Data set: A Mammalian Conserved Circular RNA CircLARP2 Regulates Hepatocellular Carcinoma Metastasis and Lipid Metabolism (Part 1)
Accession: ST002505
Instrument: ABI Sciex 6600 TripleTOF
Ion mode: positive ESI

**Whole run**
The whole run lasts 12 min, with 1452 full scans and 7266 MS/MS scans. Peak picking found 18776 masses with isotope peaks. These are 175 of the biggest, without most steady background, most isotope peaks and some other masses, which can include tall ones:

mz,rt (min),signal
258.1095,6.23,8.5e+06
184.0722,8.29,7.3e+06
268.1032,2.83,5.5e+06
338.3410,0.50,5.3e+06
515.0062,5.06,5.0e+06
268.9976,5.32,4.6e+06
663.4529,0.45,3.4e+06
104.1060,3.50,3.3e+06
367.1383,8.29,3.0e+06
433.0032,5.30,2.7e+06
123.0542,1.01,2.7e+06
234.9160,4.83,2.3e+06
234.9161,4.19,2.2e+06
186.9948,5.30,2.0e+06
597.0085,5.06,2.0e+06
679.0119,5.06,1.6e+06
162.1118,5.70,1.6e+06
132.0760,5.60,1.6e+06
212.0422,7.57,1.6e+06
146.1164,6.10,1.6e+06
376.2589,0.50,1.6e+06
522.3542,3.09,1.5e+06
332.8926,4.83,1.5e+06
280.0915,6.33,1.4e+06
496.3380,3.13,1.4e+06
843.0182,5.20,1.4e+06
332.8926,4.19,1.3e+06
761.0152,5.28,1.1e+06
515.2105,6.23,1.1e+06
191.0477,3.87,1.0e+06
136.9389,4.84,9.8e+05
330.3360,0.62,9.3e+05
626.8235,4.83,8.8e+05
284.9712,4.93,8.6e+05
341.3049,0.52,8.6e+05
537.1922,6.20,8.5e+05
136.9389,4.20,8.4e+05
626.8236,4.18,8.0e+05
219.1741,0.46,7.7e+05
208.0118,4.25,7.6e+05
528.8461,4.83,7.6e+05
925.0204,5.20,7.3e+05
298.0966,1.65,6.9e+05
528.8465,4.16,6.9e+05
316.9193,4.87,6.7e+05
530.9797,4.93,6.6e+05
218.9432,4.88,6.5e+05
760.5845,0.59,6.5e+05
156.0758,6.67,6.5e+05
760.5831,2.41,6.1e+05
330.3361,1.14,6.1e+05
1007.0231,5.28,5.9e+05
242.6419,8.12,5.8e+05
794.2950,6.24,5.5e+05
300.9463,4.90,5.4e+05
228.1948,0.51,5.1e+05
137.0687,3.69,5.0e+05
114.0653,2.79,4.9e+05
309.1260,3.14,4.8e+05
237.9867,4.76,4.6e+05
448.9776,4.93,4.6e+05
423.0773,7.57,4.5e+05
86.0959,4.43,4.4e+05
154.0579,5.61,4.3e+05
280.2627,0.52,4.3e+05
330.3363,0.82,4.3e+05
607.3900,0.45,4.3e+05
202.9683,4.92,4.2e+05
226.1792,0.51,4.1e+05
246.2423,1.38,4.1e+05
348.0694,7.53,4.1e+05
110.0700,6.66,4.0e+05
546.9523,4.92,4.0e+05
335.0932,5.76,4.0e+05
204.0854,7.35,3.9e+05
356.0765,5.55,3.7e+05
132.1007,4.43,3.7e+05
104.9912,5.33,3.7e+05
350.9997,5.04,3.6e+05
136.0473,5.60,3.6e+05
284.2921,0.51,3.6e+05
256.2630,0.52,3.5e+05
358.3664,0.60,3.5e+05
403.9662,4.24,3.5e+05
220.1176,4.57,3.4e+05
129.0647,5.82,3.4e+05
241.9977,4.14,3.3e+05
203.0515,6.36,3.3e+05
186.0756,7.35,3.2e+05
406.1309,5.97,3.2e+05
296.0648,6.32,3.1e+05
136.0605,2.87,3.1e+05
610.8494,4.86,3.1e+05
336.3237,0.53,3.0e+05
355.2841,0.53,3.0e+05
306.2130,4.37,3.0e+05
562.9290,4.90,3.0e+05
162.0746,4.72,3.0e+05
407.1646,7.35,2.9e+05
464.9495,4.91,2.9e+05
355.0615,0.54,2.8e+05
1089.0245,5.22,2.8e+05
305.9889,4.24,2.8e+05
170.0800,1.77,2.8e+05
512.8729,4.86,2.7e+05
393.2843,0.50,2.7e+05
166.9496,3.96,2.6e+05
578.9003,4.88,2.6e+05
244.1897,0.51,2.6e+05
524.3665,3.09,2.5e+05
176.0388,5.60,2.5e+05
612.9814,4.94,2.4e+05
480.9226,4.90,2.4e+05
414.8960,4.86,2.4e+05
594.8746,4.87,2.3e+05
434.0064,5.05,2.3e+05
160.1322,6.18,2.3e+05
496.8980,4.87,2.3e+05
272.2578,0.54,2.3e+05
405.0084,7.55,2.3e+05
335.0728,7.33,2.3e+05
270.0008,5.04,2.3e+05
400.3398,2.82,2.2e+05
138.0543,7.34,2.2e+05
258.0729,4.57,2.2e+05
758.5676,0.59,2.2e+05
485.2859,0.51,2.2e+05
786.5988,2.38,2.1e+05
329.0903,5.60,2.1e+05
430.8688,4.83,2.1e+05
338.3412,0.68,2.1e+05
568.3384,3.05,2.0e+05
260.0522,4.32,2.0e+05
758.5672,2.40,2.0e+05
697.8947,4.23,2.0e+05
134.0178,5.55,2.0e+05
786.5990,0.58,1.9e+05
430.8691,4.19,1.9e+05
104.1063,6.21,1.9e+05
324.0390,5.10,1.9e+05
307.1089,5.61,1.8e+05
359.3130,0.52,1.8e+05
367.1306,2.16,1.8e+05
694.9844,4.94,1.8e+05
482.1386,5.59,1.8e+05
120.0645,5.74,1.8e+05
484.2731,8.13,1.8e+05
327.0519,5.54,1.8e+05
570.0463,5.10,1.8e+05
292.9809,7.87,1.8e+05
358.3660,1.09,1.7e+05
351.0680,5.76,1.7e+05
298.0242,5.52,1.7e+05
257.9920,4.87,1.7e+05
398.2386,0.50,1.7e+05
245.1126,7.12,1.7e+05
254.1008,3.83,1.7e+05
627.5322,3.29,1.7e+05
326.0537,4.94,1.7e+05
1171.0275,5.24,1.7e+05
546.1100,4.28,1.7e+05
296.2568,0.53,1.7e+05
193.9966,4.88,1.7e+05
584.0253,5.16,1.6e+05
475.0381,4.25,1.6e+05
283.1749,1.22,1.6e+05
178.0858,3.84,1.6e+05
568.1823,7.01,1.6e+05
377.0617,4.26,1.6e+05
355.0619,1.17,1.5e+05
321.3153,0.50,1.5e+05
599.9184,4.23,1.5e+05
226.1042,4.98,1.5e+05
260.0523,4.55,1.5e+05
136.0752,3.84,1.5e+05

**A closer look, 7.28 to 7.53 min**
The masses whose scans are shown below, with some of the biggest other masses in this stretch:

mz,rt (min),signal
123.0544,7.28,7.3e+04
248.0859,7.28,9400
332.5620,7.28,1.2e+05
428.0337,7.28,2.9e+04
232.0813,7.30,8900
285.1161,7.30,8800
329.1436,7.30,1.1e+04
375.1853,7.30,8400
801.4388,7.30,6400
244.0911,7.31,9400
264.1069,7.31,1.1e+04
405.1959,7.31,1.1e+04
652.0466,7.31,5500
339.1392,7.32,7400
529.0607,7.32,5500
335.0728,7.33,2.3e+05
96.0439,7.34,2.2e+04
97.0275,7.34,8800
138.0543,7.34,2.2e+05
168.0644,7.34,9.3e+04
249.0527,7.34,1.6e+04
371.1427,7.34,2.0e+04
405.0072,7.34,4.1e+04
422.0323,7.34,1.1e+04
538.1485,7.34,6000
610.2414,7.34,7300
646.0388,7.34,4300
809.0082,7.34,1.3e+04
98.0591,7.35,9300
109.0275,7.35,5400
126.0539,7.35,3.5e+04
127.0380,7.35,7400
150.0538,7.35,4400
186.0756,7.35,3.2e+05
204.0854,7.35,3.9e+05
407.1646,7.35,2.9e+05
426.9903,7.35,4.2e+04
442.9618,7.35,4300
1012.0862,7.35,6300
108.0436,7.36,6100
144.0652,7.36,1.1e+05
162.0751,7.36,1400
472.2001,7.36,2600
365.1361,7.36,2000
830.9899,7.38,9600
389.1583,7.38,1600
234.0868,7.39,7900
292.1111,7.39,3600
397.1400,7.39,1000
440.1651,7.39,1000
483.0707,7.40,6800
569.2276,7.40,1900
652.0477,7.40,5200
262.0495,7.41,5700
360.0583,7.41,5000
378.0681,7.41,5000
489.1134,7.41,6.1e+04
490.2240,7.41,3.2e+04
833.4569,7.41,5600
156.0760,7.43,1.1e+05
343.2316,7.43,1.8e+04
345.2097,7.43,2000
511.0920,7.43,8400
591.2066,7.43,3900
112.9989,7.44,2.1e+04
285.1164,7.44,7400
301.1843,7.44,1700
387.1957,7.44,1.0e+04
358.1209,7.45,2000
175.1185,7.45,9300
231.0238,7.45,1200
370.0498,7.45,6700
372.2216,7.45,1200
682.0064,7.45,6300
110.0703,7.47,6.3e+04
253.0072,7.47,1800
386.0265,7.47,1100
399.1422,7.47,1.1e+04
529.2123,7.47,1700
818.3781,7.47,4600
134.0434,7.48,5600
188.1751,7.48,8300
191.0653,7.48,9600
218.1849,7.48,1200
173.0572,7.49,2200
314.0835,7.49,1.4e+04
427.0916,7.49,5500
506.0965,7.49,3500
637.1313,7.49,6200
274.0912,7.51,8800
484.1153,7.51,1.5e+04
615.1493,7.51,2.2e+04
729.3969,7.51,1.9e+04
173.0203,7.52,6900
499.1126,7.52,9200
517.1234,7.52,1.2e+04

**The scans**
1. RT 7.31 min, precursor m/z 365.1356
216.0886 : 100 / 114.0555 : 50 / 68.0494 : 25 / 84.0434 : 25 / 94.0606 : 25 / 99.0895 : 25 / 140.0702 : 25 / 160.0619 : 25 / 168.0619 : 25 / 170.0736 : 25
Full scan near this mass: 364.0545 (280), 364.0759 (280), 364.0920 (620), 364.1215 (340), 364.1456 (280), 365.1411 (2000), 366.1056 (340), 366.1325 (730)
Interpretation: By mass alone: 114.0555 C5H8NO2+, 68.0494 C4H6N+. No formula scored well. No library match.

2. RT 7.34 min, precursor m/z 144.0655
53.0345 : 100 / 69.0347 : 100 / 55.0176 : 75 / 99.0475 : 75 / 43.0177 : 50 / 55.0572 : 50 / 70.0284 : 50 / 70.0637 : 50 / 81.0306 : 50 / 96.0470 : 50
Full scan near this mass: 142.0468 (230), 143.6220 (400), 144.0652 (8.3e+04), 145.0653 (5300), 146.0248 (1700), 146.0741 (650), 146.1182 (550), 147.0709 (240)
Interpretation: Ion formula probably C6H10NO3+. Much of the strong signal is not assigned to this ion.

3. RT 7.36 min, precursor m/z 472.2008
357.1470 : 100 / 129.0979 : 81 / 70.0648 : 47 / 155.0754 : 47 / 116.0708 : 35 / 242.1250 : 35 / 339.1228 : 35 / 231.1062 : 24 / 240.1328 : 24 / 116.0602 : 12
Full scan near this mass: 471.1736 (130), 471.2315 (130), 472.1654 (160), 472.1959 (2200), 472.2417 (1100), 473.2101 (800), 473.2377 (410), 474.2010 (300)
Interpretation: By mass alone: 116.0708 C5H10NO2+, 70.0648 C4H8N+. Often a marker: 70.0648 (proline immonium); isomers are possible. No formula scored well. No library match.

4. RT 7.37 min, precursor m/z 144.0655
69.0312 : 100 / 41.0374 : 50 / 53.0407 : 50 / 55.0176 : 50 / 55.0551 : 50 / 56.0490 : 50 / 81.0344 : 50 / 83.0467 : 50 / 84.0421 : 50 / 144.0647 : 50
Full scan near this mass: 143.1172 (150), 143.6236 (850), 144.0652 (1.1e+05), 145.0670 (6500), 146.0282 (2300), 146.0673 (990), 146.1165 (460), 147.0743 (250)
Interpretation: Composition C6H10NO3+; not identified further. Much of the strong signal is not assigned to this ion.

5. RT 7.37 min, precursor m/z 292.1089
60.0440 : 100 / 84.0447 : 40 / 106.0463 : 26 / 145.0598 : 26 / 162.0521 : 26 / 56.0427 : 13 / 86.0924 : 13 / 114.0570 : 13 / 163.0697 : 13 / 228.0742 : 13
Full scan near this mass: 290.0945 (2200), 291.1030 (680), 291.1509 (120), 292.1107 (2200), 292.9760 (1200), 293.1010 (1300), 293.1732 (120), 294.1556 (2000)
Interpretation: By mass alone: 145.0598 C5H9N2O3+, 84.0447 C4H6NO+, 60.0440 C2H6NO+. Often a marker: 84.0447 (glutamate or glutamine fragment); isomers are possible. No formula scored well. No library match.

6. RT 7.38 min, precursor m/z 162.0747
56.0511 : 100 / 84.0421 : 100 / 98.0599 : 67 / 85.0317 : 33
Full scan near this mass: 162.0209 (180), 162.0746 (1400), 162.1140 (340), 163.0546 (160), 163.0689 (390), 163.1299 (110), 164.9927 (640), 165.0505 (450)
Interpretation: Likely formula C6H11NO4 ([M+H]+, ion C6H12NO4+).

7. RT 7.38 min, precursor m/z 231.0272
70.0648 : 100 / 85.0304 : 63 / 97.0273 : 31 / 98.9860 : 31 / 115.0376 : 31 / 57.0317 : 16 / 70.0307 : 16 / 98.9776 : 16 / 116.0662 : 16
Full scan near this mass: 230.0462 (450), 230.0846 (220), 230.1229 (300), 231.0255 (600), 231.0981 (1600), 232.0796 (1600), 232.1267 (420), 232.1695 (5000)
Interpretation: Losses from the precursor: C5H8O4 to 98.9860. By mass alone: 70.0648 C4H8N+. Often a marker: 70.0648 (proline immonium); isomers are possible. No formula scored well. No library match. The spectrum may be mixed.

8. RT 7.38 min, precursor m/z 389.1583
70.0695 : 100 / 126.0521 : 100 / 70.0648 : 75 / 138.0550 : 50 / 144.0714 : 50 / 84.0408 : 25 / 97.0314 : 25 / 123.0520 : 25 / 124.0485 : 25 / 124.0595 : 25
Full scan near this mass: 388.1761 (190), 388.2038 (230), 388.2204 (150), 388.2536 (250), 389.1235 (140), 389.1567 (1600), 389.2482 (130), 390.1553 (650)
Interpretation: Ion formula probably C16H25N2O9+. A better scan would help confirm this.

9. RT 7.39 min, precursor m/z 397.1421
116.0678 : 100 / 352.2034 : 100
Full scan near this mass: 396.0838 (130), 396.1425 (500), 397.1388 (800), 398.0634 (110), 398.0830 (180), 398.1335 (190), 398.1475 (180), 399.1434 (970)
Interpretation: Ion formula probably C17H22N3O8+. The selected precursor is its M+1 isotope peak.

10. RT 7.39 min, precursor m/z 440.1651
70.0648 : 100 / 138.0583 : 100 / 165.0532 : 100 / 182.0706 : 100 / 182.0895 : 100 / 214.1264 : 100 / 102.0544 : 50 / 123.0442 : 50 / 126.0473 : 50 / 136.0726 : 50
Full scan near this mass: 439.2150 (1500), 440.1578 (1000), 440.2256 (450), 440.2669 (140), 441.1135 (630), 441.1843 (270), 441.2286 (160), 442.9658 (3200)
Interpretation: Likely formula C19H25N3O9 ([M+H]+, ion C19H26N3O9+). A better scan would help confirm this.
Fragment ions: 182.0706: C11H8N3+ | 123.0442: C7H7O2+ | 102.0544: C4H8NO2+ | 70.0648: C4H8N+
Ranked candidates for C19H25N3O9 [M+H]+: NC(CCC(=O)NC(CCC(=O)O)C(=O)NC(Cc1ccc(O)cc1)C(=O)O)C(=O)O (in silico): 0.06 | Glu-Glu-Tyr, NC(CCC(=O)O)C(=O)NC(CCC(=O)O)C(=O)NC(Cc1ccc(O)cc1)C(=O)O: 0.05 | NC(CCC(=O)NC(CCC(=O)NC(Cc1ccc(O)cc1)C(=O)O)C(=O)O)C(=O)O (in silico): 0.05 | other: 0.84

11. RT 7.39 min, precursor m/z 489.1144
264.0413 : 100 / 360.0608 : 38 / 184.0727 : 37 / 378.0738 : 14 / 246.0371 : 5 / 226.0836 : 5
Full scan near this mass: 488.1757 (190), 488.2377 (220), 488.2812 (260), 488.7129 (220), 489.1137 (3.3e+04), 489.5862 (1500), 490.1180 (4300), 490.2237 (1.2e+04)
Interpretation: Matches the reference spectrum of Citicoline. Formula C14H27N4O11P2, ion [M]+, structure C[N+](C)(C)CCOP(=O)(O)OP(=O)(O)OCC1OC(n2ccc(N)nc2=O)C(O)C1O. Class: Pyrimidine nucleotides.

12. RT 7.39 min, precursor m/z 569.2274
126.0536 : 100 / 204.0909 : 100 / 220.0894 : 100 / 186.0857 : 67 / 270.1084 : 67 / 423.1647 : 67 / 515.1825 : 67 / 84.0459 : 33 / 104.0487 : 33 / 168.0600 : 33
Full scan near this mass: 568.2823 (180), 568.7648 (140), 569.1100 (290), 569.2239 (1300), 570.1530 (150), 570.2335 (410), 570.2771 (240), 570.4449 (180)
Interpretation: Likely formula C11H16N4O5 ([2M+H]+, ion C22H33N8O10+). Another ion of the same compound would help confirm this.
Fragment ions: 515.1825: C18H27N8O10+ (C4H6 lost) | 104.0487: C7H6N+

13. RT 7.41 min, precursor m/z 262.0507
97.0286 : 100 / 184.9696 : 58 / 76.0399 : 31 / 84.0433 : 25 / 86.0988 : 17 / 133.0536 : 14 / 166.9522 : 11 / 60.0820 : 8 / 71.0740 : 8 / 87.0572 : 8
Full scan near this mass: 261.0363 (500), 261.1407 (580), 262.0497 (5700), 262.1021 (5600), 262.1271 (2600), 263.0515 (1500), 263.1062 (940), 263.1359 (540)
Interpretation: By mass alone: 76.0399 C2H6NO2+, 60.0820 C3H10N+. No formula scored well. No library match. The spectrum may be mixed.

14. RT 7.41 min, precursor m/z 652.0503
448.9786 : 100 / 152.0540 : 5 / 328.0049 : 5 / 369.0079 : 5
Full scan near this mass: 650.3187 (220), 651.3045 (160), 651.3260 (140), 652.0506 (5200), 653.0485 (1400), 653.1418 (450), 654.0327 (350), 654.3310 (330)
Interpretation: Likely inorganic or metal-containing ion.

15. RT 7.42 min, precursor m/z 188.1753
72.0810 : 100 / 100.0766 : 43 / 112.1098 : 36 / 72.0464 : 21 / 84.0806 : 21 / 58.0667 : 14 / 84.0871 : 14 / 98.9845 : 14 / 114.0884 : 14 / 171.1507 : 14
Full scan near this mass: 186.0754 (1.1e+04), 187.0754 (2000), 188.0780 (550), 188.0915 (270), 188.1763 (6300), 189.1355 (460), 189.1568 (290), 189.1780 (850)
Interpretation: Likely formula C9H21N3O ([M+H]+, ion C9H22N3O+).
Fragment ions: 100.0766: C5H10NO+ (C4H12N2 lost) | 84.0806: C5H10N+ | 72.0810: C4H10N+
Ranked candidates for C9H21N3O [M+H]+: N1-Acetylspermidine, CC(=O)NCCCNCCCCN: 0.26 | N8-Acetylspermidine, CC(=O)NCCCCNCCCN: 0.05 | other: 0.69

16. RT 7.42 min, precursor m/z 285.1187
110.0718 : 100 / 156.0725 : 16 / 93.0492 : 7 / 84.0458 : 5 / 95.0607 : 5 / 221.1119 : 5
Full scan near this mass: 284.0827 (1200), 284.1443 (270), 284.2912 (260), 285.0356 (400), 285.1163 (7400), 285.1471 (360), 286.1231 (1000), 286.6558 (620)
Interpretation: Likely formula C11H16N4O5 ([M+H]+, ion C11H17N4O5+). Class: Carboxylic acids and derivatives.
Fragment ions: 110.0718: C5H8N3+ | 95.0607: C5H7N2+ | 84.0458: C4H6NO+
Ranked candidates for C11H16N4O5 [M+H]+: Glutamylhistidine, NC(CCC(=O)O)C(=O)NC(Cc1c[nH]cn1)C(=O)O: 0.22 | other: 0.78

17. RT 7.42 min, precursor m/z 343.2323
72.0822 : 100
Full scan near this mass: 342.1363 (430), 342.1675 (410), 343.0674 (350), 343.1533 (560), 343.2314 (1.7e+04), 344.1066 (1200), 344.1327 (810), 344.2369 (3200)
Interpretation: By mass alone: 72.0822 C4H10N+. Formula candidates: C16H31N4O4+, score 0.19. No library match.

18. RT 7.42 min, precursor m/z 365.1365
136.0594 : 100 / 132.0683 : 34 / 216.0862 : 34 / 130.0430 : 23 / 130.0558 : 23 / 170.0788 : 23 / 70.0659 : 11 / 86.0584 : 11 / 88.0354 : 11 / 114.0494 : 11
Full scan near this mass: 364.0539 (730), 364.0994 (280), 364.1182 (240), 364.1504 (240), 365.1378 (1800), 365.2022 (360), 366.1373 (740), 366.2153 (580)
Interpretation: By mass alone: 86.0584 C4H8NO+, 70.0659 C4H8N+. No formula scored well. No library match.

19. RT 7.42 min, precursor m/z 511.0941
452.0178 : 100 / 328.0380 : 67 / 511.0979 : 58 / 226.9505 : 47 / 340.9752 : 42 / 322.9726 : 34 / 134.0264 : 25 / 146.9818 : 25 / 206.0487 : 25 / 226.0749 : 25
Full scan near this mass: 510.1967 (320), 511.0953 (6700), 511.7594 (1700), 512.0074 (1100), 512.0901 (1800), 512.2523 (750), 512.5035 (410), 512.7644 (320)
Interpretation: Composition C14H26N4NaO11P2+; not identified further. Class: Pyrimidine nucleotides.
Fragment ions: 511.0979: C14H26N4NaO11P2+ precursor | 322.9726: C9H9O9P2+

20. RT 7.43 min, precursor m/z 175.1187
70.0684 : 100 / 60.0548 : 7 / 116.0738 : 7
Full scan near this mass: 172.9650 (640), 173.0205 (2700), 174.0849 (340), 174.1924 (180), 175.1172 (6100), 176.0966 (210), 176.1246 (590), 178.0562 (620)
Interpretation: Putatively Arginine (C6H14N4O2, [M+H]+): N=C(N)NCCCC(N)C(=O)O. Compound class: Organic acids and derivatives / Carboxylic acids and derivatives.

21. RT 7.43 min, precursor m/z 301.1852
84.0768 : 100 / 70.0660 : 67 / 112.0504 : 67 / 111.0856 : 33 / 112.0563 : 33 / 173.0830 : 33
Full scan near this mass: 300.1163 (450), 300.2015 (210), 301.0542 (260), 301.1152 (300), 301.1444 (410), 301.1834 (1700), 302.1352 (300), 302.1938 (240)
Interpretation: Ion formula probably C13H25N4O4+. A better scan would help confirm this.

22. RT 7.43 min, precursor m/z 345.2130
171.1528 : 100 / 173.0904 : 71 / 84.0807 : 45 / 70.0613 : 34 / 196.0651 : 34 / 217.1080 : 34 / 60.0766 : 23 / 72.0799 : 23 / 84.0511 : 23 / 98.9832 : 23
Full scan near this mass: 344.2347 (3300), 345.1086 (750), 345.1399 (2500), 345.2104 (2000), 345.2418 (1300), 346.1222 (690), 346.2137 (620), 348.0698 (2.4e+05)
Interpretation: Ion formula probably C15H29N4O5+. This spectrum alone may not be enough to confirm it. The spectrum may be mixed.

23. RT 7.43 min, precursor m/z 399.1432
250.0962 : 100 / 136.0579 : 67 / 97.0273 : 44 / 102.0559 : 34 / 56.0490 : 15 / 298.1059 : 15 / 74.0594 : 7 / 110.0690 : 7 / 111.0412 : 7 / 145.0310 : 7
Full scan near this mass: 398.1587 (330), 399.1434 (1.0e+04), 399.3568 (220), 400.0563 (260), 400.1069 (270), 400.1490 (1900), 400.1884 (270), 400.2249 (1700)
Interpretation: Level 2: S-adenosyl-L-methionine | C15H22N6O5S | [M+H]+ | C[S+](CCC(N)C(=O)[O-])CC1OC(n2cnc3c(N)ncnc32)C(O)C1O. (Nucleosides, nucleotides, and analogues > 5-deoxyribonucleosides).
Fragment ions: 250.0962: C7H16N5O3S+ | 145.0310: C6H9O2S+ | 102.0559: C4H8NO2+ | 97.0273: C5H5O2+ | 74.0594: C3H8NO+ | 56.0490: C3H6N+

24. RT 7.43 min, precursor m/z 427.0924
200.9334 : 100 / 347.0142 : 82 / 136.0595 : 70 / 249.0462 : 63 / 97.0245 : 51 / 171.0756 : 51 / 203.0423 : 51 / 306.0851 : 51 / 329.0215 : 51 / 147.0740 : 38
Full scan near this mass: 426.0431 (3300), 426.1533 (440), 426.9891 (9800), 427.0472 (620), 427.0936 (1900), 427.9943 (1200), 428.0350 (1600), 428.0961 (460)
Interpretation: No formula scored well. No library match. The spectrum may be mixed.

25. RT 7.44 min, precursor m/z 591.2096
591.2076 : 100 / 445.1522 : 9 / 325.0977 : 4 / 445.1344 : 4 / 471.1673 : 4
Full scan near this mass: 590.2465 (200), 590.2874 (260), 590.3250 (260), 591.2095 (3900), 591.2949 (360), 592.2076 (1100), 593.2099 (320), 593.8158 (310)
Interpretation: Likely formula C11H16N4O5 ([2M+Na]+, ion C22H32N8NaO10+). Class: Carboxylic acids and derivatives. Another ion of the same compound would help confirm this.

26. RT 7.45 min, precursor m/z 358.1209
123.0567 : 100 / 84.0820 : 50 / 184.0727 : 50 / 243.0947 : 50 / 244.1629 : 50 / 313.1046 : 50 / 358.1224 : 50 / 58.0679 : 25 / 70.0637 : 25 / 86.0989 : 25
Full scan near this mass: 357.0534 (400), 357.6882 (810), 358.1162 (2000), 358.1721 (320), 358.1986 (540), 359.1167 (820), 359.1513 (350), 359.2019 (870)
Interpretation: By mass alone: 84.0820 C5H10N+, 70.0637 C4H8N+. Often a marker: 84.0820 (lysine or pipecolate immonium), 70.0637 (proline immonium); isomers are possible. No formula scored well. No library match.

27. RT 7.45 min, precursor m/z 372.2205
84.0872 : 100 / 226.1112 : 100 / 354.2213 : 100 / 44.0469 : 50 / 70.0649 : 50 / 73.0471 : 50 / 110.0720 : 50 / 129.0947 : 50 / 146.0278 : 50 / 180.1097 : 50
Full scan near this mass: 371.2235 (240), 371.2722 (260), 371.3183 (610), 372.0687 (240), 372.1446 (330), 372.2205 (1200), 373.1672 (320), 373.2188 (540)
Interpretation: Ion formula probably C16H30N5O5+. A better scan would help confirm this. The spectrum may be mixed.

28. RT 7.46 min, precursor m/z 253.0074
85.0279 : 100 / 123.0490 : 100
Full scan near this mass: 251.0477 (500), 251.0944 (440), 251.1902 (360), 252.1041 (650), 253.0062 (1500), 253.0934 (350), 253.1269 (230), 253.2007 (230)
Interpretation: Likely formula C5H11O8P ([M+Na]+, ion C5H11NaO8P+). Another ion of the same compound would help confirm this.
Fragment ions: 85.0279: C4H5O2+

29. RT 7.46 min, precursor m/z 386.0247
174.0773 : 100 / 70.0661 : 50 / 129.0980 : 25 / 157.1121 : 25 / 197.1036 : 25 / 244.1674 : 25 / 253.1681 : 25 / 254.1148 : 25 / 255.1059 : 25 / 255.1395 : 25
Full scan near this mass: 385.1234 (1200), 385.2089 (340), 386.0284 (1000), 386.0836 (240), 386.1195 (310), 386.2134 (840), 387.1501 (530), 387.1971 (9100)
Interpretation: Ion formula probably C10H14KN5O7P+. Another ion of the same compound would help confirm this. The spectrum may be mixed.

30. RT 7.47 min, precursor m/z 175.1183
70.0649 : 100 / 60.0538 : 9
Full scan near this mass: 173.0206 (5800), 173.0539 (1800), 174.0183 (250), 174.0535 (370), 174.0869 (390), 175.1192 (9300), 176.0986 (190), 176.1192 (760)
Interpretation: Level 2: Arginine | C6H14N4O2 | [M+H]+ | N=C(N)NCCCC(N)C(=O)O. Compound class: Carboxylic acids and derivatives.
Fragment ions: 70.0649: C4H8N+

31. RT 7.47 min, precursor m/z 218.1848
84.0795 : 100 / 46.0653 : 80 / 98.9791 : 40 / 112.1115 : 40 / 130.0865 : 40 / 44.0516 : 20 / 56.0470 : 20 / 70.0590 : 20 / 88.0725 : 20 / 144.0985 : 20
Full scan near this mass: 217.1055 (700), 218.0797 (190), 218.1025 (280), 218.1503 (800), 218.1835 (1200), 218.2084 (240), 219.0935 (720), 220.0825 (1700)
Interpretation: By mass alone: 112.1115 C7H14N+, 84.0795 C5H10N+, 46.0653 C2H8N+. Often a marker: 84.0795 (lysine or pipecolate immonium); isomers are possible. No formula scored well. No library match. The spectrum may be mixed.

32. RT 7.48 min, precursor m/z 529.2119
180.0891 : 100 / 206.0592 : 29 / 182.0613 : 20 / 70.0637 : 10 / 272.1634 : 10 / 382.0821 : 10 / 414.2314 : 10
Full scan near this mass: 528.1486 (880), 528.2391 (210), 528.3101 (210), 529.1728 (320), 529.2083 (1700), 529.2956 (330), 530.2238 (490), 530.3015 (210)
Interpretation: By mass alone: 70.0637 C4H8N+. Formula candidates: C32H30N2NaO4+, score 0.29. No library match.

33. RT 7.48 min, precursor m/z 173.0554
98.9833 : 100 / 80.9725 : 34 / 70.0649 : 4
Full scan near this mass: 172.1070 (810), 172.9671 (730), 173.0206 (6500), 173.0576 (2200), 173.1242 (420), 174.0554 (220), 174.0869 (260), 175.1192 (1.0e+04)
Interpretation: Ion formula probably C6H9N2O4+. Another ion of the same compound would help confirm this. Much of the strong signal is not assigned to this ion. The spectrum may be mixed.

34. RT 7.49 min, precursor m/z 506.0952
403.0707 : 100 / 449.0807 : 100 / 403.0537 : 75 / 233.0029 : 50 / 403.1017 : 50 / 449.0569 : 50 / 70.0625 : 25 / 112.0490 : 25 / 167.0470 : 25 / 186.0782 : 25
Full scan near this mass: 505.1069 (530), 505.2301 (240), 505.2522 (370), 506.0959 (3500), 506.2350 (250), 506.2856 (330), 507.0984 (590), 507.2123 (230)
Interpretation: By mass alone: 112.0490 C4H6N3O+. No formula scored well. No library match.

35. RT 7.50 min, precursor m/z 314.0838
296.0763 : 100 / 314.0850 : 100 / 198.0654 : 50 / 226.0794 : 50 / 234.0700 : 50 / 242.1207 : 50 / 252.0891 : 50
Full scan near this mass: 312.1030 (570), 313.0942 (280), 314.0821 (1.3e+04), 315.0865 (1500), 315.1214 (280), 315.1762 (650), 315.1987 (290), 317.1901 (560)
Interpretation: Composition C11H17NNaO8+; not identified further. Another ion of the same compound would help confirm this.
Fragment ions: 314.0850: C11H17NNaO8+ precursor | 296.0763: C11H15NNaO7+ (H2O lost)

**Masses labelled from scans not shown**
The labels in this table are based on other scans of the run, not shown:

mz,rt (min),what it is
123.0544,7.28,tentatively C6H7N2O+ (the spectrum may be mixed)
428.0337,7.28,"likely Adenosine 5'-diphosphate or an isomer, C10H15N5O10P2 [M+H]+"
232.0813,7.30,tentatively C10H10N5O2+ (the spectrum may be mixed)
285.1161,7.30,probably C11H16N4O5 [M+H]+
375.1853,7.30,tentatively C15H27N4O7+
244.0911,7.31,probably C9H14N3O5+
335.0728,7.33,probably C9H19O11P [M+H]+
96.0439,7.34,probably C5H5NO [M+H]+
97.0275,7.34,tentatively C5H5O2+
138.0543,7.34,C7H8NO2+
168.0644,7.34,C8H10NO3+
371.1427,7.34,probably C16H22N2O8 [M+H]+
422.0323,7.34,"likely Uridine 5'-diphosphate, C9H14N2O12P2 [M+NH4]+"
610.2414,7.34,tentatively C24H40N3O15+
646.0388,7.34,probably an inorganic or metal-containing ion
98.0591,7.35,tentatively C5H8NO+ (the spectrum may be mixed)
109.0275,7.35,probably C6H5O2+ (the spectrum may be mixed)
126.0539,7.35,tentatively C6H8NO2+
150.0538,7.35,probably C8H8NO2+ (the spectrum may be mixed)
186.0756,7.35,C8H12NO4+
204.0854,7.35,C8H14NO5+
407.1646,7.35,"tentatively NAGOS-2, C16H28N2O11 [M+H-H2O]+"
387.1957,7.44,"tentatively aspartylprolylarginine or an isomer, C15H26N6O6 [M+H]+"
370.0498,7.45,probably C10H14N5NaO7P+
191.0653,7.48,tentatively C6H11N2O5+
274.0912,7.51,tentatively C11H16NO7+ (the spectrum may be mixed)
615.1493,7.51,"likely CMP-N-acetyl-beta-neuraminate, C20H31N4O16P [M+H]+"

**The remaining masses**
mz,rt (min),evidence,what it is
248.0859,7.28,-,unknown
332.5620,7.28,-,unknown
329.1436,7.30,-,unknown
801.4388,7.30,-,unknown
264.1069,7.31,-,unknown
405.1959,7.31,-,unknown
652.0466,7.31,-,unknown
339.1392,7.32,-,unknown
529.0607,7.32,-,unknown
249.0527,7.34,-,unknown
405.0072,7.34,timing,probably [M+H]+ of the molecule that gives 422.0323 (likely Uridine 5'-diphosphate)
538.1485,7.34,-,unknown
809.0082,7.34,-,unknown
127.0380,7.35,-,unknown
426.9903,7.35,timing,probably [M+Na]+ of the molecule that gives 422.0323 (likely Uridine 5'-diphosphate)
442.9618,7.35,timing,probably [M+K]+ of the molecule that gives 422.0323 (likely Uridine 5'-diphosphate)
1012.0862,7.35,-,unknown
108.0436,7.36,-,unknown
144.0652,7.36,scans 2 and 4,tentatively C6H10NO3+ (the spectrum may be mixed)
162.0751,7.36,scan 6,probably C6H11NO4 [M+H]+
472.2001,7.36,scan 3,unknown
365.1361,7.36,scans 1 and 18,unknown
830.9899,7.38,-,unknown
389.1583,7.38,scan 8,tentatively C16H25N2O9+
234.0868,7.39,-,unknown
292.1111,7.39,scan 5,unknown
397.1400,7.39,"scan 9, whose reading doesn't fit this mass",unknown
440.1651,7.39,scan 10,probably C19H25N3O9 [M+H]+
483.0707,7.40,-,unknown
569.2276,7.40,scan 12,probably C11H16N4O5 [2M+H]+
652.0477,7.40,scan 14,probably an inorganic or metal-containing ion
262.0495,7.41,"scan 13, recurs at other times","unknown (perhaps background, or a peak's tail)"
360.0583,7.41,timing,probably an in-source fragment of the molecule that gives 489.1134 (putatively Citicoline)
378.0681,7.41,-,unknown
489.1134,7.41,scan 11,"putatively Citicoline, C14H27N4O11P2 [M]+"
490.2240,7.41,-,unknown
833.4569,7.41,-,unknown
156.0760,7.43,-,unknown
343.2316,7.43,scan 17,unknown
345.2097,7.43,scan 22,tentatively C15H29N4O5+ (the spectrum may be mixed)
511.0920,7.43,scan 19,C14H26N4NaO11P2+
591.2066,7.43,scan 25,probably C11H16N4O5 [2M+Na]+
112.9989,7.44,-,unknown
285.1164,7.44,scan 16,probably C11H16N4O5 [M+H]+
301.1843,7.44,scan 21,tentatively C13H25N4O4+
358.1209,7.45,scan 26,unknown
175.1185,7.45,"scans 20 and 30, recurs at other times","putatively Arginine, C6H14N4O2 [M+H]+ (perhaps background, or a peak's tail)"
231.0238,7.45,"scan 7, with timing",probably [M+H]+ of the molecule that gives 253.0072 (C5H11O8P)
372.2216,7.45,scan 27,tentatively C16H30N5O5+ (the spectrum may be mixed)
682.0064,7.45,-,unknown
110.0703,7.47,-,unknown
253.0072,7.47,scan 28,probably C5H11O8P [M+Na]+
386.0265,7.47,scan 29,tentatively C10H14KN5O7P+ (the spectrum may be mixed)
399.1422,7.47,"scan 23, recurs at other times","putatively S-adenosyl-L-methionine, C15H22N6O5S [M+H]+ (perhaps background, or a peak's tail)"
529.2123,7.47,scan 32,unknown
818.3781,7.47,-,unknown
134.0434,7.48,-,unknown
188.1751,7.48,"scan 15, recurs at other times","probably C9H21N3O [M+H]+ (perhaps background, or a peak's tail)"
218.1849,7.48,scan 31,unknown
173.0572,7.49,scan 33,tentatively C6H9N2O4+ (the spectrum may be mixed)
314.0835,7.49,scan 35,probably C11H17NNaO8+
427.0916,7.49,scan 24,unknown
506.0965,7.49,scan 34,unknown
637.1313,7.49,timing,probably [M+Na]+ of the molecule that gives 615.1493 (likely CMP-N-acetyl-beta-neuraminate)
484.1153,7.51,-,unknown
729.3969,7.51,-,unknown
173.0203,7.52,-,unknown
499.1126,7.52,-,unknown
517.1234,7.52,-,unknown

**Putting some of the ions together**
- At 7.34 min, 4 masses probably come from one molecule, likely Uridine 5'-diphosphate (C9H14N2O12P2): 422.0323 [M+NH4]+, 405.0072 [M+H]+, 426.9903 [M+Na]+ and 442.9618 [M+K]+.
- At 7.41 min, 2 masses probably come from one molecule, putatively Citicoline (C14H27N4O11P2): 489.1134 [M]+ and 360.0583 fragment.
- At 7.47 min, 2 masses probably come from one molecule, C5H11O8P: 253.0072 [M+Na]+ and 231.0238 [M+H]+.
- At 7.51 min, 2 masses probably come from one molecule, likely CMP-N-acetyl-beta-neuraminate (C20H31N4O16P): 615.1493 [M+H]+ and 637.1313 [M+Na]+.